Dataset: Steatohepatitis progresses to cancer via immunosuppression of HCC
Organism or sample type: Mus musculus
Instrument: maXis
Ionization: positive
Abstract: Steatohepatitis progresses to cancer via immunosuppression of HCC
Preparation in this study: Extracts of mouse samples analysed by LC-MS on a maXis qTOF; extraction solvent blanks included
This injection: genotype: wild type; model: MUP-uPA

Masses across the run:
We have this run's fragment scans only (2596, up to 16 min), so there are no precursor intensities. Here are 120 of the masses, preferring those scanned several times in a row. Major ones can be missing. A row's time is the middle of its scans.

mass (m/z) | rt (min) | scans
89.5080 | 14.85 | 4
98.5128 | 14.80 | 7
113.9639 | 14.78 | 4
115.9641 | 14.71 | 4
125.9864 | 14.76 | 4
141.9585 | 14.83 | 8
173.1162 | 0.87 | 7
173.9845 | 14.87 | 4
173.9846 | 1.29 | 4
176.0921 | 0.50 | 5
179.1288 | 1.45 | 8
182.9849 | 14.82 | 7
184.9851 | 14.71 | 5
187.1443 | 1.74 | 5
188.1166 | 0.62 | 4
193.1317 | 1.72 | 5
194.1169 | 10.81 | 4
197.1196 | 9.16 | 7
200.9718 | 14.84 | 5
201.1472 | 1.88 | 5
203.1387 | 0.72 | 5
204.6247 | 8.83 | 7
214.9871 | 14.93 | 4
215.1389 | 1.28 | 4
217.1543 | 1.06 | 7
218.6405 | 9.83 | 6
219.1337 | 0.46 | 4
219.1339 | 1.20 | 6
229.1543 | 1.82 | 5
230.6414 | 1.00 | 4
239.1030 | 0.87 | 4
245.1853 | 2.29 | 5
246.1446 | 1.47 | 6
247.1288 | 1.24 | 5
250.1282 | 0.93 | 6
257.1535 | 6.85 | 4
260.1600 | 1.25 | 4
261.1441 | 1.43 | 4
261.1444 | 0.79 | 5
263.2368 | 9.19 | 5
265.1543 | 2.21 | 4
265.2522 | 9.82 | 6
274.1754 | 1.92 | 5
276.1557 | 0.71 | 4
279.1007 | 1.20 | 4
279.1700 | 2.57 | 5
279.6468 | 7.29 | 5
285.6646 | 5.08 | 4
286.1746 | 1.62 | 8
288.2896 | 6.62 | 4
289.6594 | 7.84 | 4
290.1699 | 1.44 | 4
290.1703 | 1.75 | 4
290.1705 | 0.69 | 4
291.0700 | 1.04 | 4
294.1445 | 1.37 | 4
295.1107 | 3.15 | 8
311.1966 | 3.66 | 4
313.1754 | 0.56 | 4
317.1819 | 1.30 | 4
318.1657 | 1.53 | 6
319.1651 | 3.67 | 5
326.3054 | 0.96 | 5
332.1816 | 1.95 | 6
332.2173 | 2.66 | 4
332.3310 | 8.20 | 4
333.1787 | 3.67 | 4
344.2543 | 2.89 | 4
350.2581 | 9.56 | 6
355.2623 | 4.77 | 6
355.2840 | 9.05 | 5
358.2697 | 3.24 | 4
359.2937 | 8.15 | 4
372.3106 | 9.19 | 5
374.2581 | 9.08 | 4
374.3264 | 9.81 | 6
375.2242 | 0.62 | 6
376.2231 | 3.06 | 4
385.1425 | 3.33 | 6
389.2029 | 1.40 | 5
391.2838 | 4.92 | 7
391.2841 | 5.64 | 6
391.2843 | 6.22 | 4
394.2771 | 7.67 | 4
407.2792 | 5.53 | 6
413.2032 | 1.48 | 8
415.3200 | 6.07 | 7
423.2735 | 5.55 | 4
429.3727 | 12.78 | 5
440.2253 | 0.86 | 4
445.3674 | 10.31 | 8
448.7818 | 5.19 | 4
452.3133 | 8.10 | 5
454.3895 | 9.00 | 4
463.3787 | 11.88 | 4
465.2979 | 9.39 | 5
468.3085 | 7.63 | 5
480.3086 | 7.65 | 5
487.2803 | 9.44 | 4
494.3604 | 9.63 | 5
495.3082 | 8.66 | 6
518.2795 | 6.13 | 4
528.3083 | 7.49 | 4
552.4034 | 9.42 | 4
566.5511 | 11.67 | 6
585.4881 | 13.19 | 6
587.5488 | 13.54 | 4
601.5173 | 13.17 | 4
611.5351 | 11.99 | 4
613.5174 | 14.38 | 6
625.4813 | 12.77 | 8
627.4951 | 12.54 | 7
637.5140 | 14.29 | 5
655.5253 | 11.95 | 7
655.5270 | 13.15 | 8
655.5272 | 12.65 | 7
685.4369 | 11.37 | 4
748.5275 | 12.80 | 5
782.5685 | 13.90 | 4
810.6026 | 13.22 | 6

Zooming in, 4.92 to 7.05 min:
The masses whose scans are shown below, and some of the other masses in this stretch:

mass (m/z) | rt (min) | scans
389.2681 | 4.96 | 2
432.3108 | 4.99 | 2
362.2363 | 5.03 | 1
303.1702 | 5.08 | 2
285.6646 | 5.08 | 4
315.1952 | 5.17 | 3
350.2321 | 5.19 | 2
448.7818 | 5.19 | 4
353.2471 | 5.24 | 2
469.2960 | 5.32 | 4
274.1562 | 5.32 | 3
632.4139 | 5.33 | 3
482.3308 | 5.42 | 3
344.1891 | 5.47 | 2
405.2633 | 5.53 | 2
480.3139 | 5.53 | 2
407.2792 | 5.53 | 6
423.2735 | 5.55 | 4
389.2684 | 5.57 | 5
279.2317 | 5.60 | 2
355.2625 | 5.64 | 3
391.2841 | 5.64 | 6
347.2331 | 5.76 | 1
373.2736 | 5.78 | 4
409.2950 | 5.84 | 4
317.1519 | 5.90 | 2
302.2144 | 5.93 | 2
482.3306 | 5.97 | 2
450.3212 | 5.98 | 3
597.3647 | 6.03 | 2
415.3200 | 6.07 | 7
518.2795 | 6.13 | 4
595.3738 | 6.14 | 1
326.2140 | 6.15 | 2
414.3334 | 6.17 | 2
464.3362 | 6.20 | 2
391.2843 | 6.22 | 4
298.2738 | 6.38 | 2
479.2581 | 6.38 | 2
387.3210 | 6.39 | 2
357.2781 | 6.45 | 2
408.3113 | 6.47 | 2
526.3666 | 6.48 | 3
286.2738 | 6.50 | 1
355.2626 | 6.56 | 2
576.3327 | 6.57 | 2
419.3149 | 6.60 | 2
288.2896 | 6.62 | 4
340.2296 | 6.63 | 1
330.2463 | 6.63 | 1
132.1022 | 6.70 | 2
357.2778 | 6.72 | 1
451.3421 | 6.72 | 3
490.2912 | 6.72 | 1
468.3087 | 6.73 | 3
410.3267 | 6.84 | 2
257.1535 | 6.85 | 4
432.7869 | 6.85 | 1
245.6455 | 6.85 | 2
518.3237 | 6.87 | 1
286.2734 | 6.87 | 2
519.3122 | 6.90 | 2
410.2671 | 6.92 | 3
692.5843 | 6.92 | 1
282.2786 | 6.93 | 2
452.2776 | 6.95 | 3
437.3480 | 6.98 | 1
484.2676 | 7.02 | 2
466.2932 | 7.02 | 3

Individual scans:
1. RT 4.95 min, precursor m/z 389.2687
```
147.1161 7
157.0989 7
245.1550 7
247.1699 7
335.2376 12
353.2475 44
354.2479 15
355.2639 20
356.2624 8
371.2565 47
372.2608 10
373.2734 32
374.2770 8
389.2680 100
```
Ion formula C24H37O4+; adduct and structure open. This scan alone may not settle the call.

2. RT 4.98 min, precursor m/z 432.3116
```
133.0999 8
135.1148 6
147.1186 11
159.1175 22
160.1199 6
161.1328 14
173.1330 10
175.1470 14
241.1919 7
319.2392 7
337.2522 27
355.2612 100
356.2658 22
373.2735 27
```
Tentative composition C26H42NO4+.

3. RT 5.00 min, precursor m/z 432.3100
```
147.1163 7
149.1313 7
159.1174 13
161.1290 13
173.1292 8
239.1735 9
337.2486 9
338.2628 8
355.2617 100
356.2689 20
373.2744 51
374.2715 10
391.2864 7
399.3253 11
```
Ion formula C26H42NO4+; adduct and structure open.

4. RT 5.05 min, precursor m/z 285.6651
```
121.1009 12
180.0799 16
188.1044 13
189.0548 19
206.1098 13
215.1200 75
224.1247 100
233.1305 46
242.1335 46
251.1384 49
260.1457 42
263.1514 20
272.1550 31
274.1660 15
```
Formula: undetermined. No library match.

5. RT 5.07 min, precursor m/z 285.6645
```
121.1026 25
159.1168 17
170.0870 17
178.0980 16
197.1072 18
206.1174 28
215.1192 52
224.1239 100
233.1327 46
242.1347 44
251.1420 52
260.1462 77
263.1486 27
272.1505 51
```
Formula: undetermined. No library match.

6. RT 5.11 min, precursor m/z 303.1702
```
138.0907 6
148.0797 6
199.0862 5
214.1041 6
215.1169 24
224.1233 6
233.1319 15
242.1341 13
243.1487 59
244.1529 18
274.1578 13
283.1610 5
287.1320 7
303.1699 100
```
Likely formula C17H22N2O3 ([M+H]+, ion C17H23N2O3+).

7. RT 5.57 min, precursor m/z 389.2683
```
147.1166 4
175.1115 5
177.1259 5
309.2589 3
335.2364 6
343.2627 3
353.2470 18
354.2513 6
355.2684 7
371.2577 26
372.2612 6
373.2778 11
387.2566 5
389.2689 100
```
Ion formula C24H37O4+; adduct and structure open. Confidence 1.00. Likely class: Steroids and steroid derivatives.
Ranked candidates for C24H36O4 [M+H]+:
- 3,12-Diketocholanic acid, CC(CCC(=O)O)C1CCC2C3CCC4CC(=O)CCC4(C)C3CC(=O)C12C 0.25
- 3beta-Hydroxy-11-oxo-5beta-chol-8-en-24-oic Acid, CC(CCC(=O)O)C1CCC2C3=C(C(=O)CC21C)C1(C)CCC(O)CC1CC3 0.07
- 7alpha-hydroxy-3-oxochol-4-en-24-oate, CC(CCC(=O)O)C1CCC2C3C(O)CC4=CC(=O)CCC4(C)C3CCC12C 0.06
- 3beta-Hydroxy-7-oxochol-5-en-24-oic Acid, CC(CCC(=O)O)C1CCC2C3C(=O)C=C4CC(O)CCC4(C)C3CCC12C 0.04
- 3,11-Dioxo-5beta-cholan-24-oic Acid, CC(CCC(=O)O)C1CCC2C3CCC4CC(=O)CCC4(C)C3C(=O)CC12C 0.04
- none of these 0.54
Peak assignments:
- 147.1166 C11H15+
- 175.1115 C12H15O+
- 309.2589 C23H33+
- 335.2364 C24H31O+
- 343.2627 C23H35O2+
- 353.2470 C24H33O2+
- 371.2577 C24H35O3+
- 389.2689 precursor

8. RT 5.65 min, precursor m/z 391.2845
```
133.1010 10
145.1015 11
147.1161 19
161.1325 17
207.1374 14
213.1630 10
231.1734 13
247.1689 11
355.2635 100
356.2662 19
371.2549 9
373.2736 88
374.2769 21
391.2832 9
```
Ion formula C24H39O4+; adduct and structure open. Confidence 1.00. Likely class: Steroids and steroid derivatives.
Peak assignments:
- 133.1010 C10H13+
- 145.1015 C11H13+
- 147.1161 C11H15+
- 161.1325 C12H17+
- 207.1374 C13H19O2+
- 247.1689 C16H23O2+
- 355.2635 C24H35O2+
- 373.2736 C24H37O3+
- 391.2832 precursor

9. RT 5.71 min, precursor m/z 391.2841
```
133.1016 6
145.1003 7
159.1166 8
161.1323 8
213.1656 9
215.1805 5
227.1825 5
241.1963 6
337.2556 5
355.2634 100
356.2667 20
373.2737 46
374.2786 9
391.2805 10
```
Ion formula C24H39O4+; adduct and structure open. Confidence 1.00. Likely class: Steroids and steroid derivatives.
Peak assignments:
- 133.1016 C10H13+
- 159.1166 C12H15+
- 161.1323 C12H17+
- 215.1805 C16H23+
- 241.1963 C18H25+
- 355.2634 C24H35O2+
- 373.2737 C24H37O3+
- 391.2805 precursor

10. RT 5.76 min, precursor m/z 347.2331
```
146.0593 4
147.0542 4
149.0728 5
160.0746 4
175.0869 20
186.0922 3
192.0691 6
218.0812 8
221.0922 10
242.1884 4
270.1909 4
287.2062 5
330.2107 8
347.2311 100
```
Ranked ion formulas (unconfirmed): C20H31N2O3+, score 0.13. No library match.

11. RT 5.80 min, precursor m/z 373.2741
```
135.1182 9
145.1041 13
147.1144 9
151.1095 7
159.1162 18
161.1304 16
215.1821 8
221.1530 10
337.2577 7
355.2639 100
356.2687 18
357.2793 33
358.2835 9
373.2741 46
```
Ion formula C24H37O3+; adduct and structure open. Confidence 1.00. Likely class: Steroids and steroid derivatives.
Peak assignments:
- 159.1162 C12H15+
- 355.2639 C24H35O2+
- 373.2741 precursor

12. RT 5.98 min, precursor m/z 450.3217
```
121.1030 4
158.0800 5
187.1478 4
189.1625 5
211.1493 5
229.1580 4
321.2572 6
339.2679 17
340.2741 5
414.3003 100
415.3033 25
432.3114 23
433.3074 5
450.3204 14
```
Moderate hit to Glycoursodeoxycholic acid, C(C)(CCC(=O)NCC(=O)O)C1CCC2C3C(O)CC4CC(O)CCC4(C)C3CCC12C; C26H43NO5 as [M+H]+. The formula is firmer than the structure. Alternative with the same formula: Glycohyodeoxycholic acid (CC(CCC(=O)NCC(=O)O)C1CCC2C3CC(O)C4CC(O)CCC4(C)C3CCC12C). (Lipids and lipid-like molecules / Steroids and steroid derivatives).
Peak assignments:
- 187.1478 C14H19+
- 211.1493 C16H19+
- 321.2572 C24H33+
- 339.2679 C24H35O+
- 414.3003 C26H40NO3+
- 432.3114 C26H42NO4+
- 450.3204 precursor

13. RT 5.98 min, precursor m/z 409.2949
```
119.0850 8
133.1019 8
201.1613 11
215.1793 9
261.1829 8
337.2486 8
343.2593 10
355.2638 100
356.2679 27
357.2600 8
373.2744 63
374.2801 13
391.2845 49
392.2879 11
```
Ion formula C24H41O5+; adduct and structure open. Confidence 1.00.
Ranked candidates for C24H40O5 [M+H]+:
- Muricholic acid, CC(CCC(=O)O)C1CCC2C3C(O)C(O)C4CC(O)CCC4(C)C3CCC12C 0.07
- cholic acid, CC(CCC(=O)O)C1CCC2C3C(O)CC4CC(O)CCC4(C)C3CC(O)C12C 0.03
- none of these 0.90
Peak assignments:
- 119.0850 C9H11+
- 133.1019 C10H13+
- 215.1793 C16H23+
- 355.2638 C24H35O2+
- 373.2744 C24H37O3+
- 391.2845 C24H39O4+

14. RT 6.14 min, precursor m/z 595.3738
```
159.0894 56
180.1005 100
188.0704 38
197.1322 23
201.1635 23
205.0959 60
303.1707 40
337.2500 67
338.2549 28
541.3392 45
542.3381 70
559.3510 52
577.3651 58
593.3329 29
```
Likely Trp-CA, CC(CCC(=O)NC(Cc1c[nH]c2ccccc12)C(=O)O)C1CCC2C3C(O)CC4CC(O)CCC4(C)C3CC(O)C12C or a close isomer (C35H50N2O6, [M+H]+). Confidence 0.83.
Ranked candidates for C35H50N2O6 [M+H]+:
- Trp-CA, CC(CCC(=O)NC(Cc1c[nH]c2ccccc12)C(=O)O)C1CCC2C3C(O)CC4CC(O)CCC4(C)C3CC(O)C12C 0.18
- CC(CCC(=O)n1cc(CC(N)C(=O)O)c2ccccc21)C1CCC2C3C(O)CC4CC(O)CCC4(C)C3CC(O)C12C 0.03
- none of these 0.79
Peak assignments:
- 188.0704 C11H10NO2+
- 197.1322 C15H17+
- 201.1635 C15H21+
- 303.1707 C17H23N2O3+
- 337.2500 C19H33N2O3+
- 541.3392 C32H47NO6+•
- 542.3381 C31H46N2O6+•
- 577.3651 C35H49N2O5+

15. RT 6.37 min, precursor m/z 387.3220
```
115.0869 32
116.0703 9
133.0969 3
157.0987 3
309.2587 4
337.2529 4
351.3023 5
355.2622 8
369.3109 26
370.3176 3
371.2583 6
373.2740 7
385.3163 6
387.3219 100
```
Likely formula C21H42N2O4 ([M+H]+, ion C21H43N2O4+). Confidence 0.97. Likely class: Carboxylic acids and derivatives.
Peak assignments:
- 115.0869 C5H11N2O+
- 116.0703 C5H10NO2+
- 133.0969 C5H13N2O2+
- 351.3023 C21H39N2O2+
- 369.3109 C21H41N2O3+

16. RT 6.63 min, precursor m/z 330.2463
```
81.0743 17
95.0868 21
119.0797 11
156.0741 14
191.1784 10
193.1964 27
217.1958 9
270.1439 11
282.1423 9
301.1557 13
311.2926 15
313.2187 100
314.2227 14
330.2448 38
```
Tentative composition C18H36NO2S+.

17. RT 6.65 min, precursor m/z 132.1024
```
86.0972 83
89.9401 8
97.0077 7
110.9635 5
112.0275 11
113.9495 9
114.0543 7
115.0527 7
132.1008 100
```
Likely formula C6H13NO2 ([M+H]+, ion C6H14NO2+). This scan alone may not settle the call. Confidence 0.82.
Ranked candidates for C6H13NO2 [M+H]+:
- Isoleucine, CCC(C)C(N)C(=O)O 0.22
- Leucine, CC(C)CC(N)C(=O)O 0.04
- none of these 0.74
Peak assignments:
- 86.0972 C5H12N+
- 132.1008 precursor

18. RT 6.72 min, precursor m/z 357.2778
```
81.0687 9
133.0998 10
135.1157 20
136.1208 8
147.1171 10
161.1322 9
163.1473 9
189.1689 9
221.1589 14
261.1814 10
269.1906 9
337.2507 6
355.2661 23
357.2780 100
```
Tentative composition C24H37O2+.

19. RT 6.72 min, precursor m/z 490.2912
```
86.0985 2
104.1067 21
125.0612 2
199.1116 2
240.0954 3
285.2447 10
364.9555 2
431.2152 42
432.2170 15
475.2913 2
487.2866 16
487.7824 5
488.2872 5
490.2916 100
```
Ion formula C22H46NNaO7P+; adduct and structure open. This scan alone may not settle the call.

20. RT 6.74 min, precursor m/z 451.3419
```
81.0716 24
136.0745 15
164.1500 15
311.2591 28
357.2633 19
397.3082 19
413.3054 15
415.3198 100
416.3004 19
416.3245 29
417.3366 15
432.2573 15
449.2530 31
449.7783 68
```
Tentative composition C27H47O5+. Much of the strong signal is not assigned to this ion.

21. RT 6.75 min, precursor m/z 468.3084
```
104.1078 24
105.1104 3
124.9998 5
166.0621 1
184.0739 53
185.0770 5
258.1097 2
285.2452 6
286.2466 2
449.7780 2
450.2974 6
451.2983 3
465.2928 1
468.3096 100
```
lysophosphatidylcholine; LPC 14:0; C22H46NO7P; [M+H]+.
Peak assignments:
- 104.1078 C5H14NO+
- 124.9998 C2H6O4P+
- 184.0739 C5H15NO4P+
- 258.1097 C8H21NO6P+
- 285.2452 C20H31N+•
- 450.2974 C22H45NO6P+
- 468.3096 precursor

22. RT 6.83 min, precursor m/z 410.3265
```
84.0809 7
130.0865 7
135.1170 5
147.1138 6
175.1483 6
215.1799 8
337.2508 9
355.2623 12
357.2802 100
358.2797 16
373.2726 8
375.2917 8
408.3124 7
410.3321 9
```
Likely ChenoDeoxyCholic acid, CC(CCC(=O)O)C1CCC2C3C(O)CC4CC(O)CCC4(C)C3CCC12C or a close isomer (C24H40O4, [M+NH4]+). Confidence 0.83. Likely class: Steroids and steroid derivatives.
Peak assignments:
- 135.1170 C10H15+
- 175.1483 C13H19+
- 215.1799 C16H23+
- 357.2802 C24H37O2+

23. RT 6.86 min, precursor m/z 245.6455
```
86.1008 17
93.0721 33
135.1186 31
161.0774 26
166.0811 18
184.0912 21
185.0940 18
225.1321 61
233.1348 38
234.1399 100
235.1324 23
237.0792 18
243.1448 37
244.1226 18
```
Formula: undetermined. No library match.

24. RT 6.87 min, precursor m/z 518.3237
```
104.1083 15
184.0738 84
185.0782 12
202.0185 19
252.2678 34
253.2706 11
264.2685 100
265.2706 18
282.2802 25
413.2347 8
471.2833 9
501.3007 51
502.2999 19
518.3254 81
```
Likely formula C26H48NO7P ([M+H]+, ion C26H49NO7P+). Confidence 0.95. Likely class: Glycerophospholipids.
Peak assignments:
- 184.0738 C5H15NO4P+
- 264.2685 C18H34N+
- 282.2802 C18H36NO+
- 518.3254 precursor

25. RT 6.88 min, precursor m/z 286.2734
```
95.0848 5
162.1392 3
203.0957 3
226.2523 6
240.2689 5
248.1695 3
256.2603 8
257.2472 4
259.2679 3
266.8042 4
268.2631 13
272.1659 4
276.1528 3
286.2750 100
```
Ion formula C17H36NO2+; adduct and structure open.

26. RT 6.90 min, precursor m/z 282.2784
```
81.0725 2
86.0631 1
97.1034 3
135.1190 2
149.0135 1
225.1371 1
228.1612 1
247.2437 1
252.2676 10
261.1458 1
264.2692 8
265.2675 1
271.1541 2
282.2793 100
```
Ion formula C18H36NO+; adduct and structure open.

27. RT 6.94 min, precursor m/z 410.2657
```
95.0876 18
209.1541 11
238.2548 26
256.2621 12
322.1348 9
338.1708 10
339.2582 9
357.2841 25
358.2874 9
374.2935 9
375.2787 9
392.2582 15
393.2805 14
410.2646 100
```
Tentative composition C19H41NO6P+. This scan alone may not settle the call.

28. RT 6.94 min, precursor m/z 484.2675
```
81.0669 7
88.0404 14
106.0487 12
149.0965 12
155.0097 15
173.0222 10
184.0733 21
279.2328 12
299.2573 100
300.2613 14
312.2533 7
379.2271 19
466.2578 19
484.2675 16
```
A weak lead: LPS 15:0, C21H42NO9P, [M+H]+. This scan alone may not settle the call. Confidence 0.69.
Peak assignments:
- 88.0404 C3H6NO2+
- 149.0965 C10H13O+
- 155.0097 C3H8O5P+
- 184.0733 C5H15NO4P+
- 279.2328 C18H31O2+
- 299.2573 C18H35O3+
- 312.2533 C18H34NO3+
- 466.2578 C21H41NO8P+
- 484.2675 precursor

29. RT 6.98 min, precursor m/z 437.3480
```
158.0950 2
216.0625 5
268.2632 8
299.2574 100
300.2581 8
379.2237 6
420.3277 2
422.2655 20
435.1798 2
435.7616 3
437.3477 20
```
Likely formula C24H44N4O3 ([M+H]+, ion C24H45N4O3+). This scan alone may not settle the call. Confidence 0.71.
Peak assignments:
- 268.2632 C17H34NO+
- 437.3477 precursor

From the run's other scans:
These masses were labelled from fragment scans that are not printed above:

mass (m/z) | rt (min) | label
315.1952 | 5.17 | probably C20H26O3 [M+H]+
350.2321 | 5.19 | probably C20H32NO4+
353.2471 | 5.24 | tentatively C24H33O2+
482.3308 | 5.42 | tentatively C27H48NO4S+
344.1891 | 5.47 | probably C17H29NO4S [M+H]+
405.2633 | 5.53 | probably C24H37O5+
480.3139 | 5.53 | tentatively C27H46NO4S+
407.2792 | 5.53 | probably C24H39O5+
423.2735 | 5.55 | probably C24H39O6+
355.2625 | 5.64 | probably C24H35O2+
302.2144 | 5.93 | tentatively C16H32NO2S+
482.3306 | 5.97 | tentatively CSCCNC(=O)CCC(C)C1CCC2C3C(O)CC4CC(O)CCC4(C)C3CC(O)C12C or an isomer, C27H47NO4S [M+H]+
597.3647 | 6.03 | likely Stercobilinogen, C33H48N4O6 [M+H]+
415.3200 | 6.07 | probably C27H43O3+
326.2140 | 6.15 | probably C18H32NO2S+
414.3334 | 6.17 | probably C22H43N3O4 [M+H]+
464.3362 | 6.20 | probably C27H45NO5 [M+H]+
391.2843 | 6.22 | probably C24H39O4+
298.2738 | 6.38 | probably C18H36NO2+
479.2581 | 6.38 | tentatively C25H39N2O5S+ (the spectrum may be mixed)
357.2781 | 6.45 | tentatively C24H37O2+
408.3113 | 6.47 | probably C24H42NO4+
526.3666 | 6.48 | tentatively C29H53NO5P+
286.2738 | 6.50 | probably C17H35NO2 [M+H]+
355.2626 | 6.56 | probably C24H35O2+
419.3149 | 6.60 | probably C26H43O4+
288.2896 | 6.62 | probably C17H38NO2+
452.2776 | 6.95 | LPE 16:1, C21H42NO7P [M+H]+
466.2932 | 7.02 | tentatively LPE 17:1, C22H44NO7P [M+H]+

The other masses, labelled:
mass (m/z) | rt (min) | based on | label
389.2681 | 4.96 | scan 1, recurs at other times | probably C24H37O4+ (perhaps background, or a peak's tail)
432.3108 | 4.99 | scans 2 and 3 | tentatively C26H42NO4+
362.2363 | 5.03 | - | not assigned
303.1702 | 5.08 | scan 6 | probably C17H22N2O3 [M+H]+
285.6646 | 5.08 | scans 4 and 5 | not assigned
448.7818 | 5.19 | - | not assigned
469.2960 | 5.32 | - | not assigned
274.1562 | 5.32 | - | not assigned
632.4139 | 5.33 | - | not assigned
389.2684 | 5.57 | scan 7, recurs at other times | C24H37O4+ (perhaps background, or a peak's tail)
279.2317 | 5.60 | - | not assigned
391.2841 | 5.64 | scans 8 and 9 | C24H39O4+
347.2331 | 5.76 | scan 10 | not assigned
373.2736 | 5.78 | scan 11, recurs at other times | C24H37O3+ (perhaps background, or a peak's tail)
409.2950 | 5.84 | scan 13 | C24H41O5+
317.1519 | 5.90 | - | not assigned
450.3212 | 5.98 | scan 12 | tentatively Glycoursodeoxycholic acid or an isomer, C26H43NO5 [M+H]+
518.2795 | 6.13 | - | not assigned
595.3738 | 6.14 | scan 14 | likely Trp-CA or an isomer, C35H50N2O6 [M+H]+
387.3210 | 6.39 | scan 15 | probably C21H42N2O4 [M+H]+
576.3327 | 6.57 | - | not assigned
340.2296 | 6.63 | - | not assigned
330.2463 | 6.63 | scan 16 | tentatively C18H36NO2S+
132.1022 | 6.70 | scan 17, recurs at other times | probably C6H13NO2 [M+H]+ (perhaps background, or a peak's tail)
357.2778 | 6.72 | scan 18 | tentatively C24H37O2+
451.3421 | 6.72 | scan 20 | tentatively C27H47O5+ (the spectrum may be mixed)
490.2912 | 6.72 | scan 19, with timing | probably [M+Na]+ of the molecule that gives 468.3087 (LPC 14:0)
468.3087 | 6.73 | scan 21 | LPC 14:0, C22H46NO7P [M+H]+
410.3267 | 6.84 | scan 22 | likely ChenoDeoxyCholic acid or an isomer, C24H40O4 [M+NH4]+
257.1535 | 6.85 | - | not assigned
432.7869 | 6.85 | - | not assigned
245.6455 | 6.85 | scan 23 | not assigned
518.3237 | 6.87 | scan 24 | probably C26H48NO7P [M+H]+
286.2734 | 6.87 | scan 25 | probably C17H36NO2+
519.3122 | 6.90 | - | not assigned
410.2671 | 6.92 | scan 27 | tentatively C19H41NO6P+
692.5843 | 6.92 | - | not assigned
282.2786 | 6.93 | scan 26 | probably C18H36NO+
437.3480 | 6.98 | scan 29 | probably C24H44N4O3 [M+H]+
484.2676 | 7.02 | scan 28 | tentatively LPS 15:0, C21H42NO9P [M+H]+

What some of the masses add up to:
- At 6.73 min, 2 masses probably come from one molecule, LPC 14:0 (C22H46NO7P): 468.3087 [M+H]+ and 490.2912 [M+Na]+.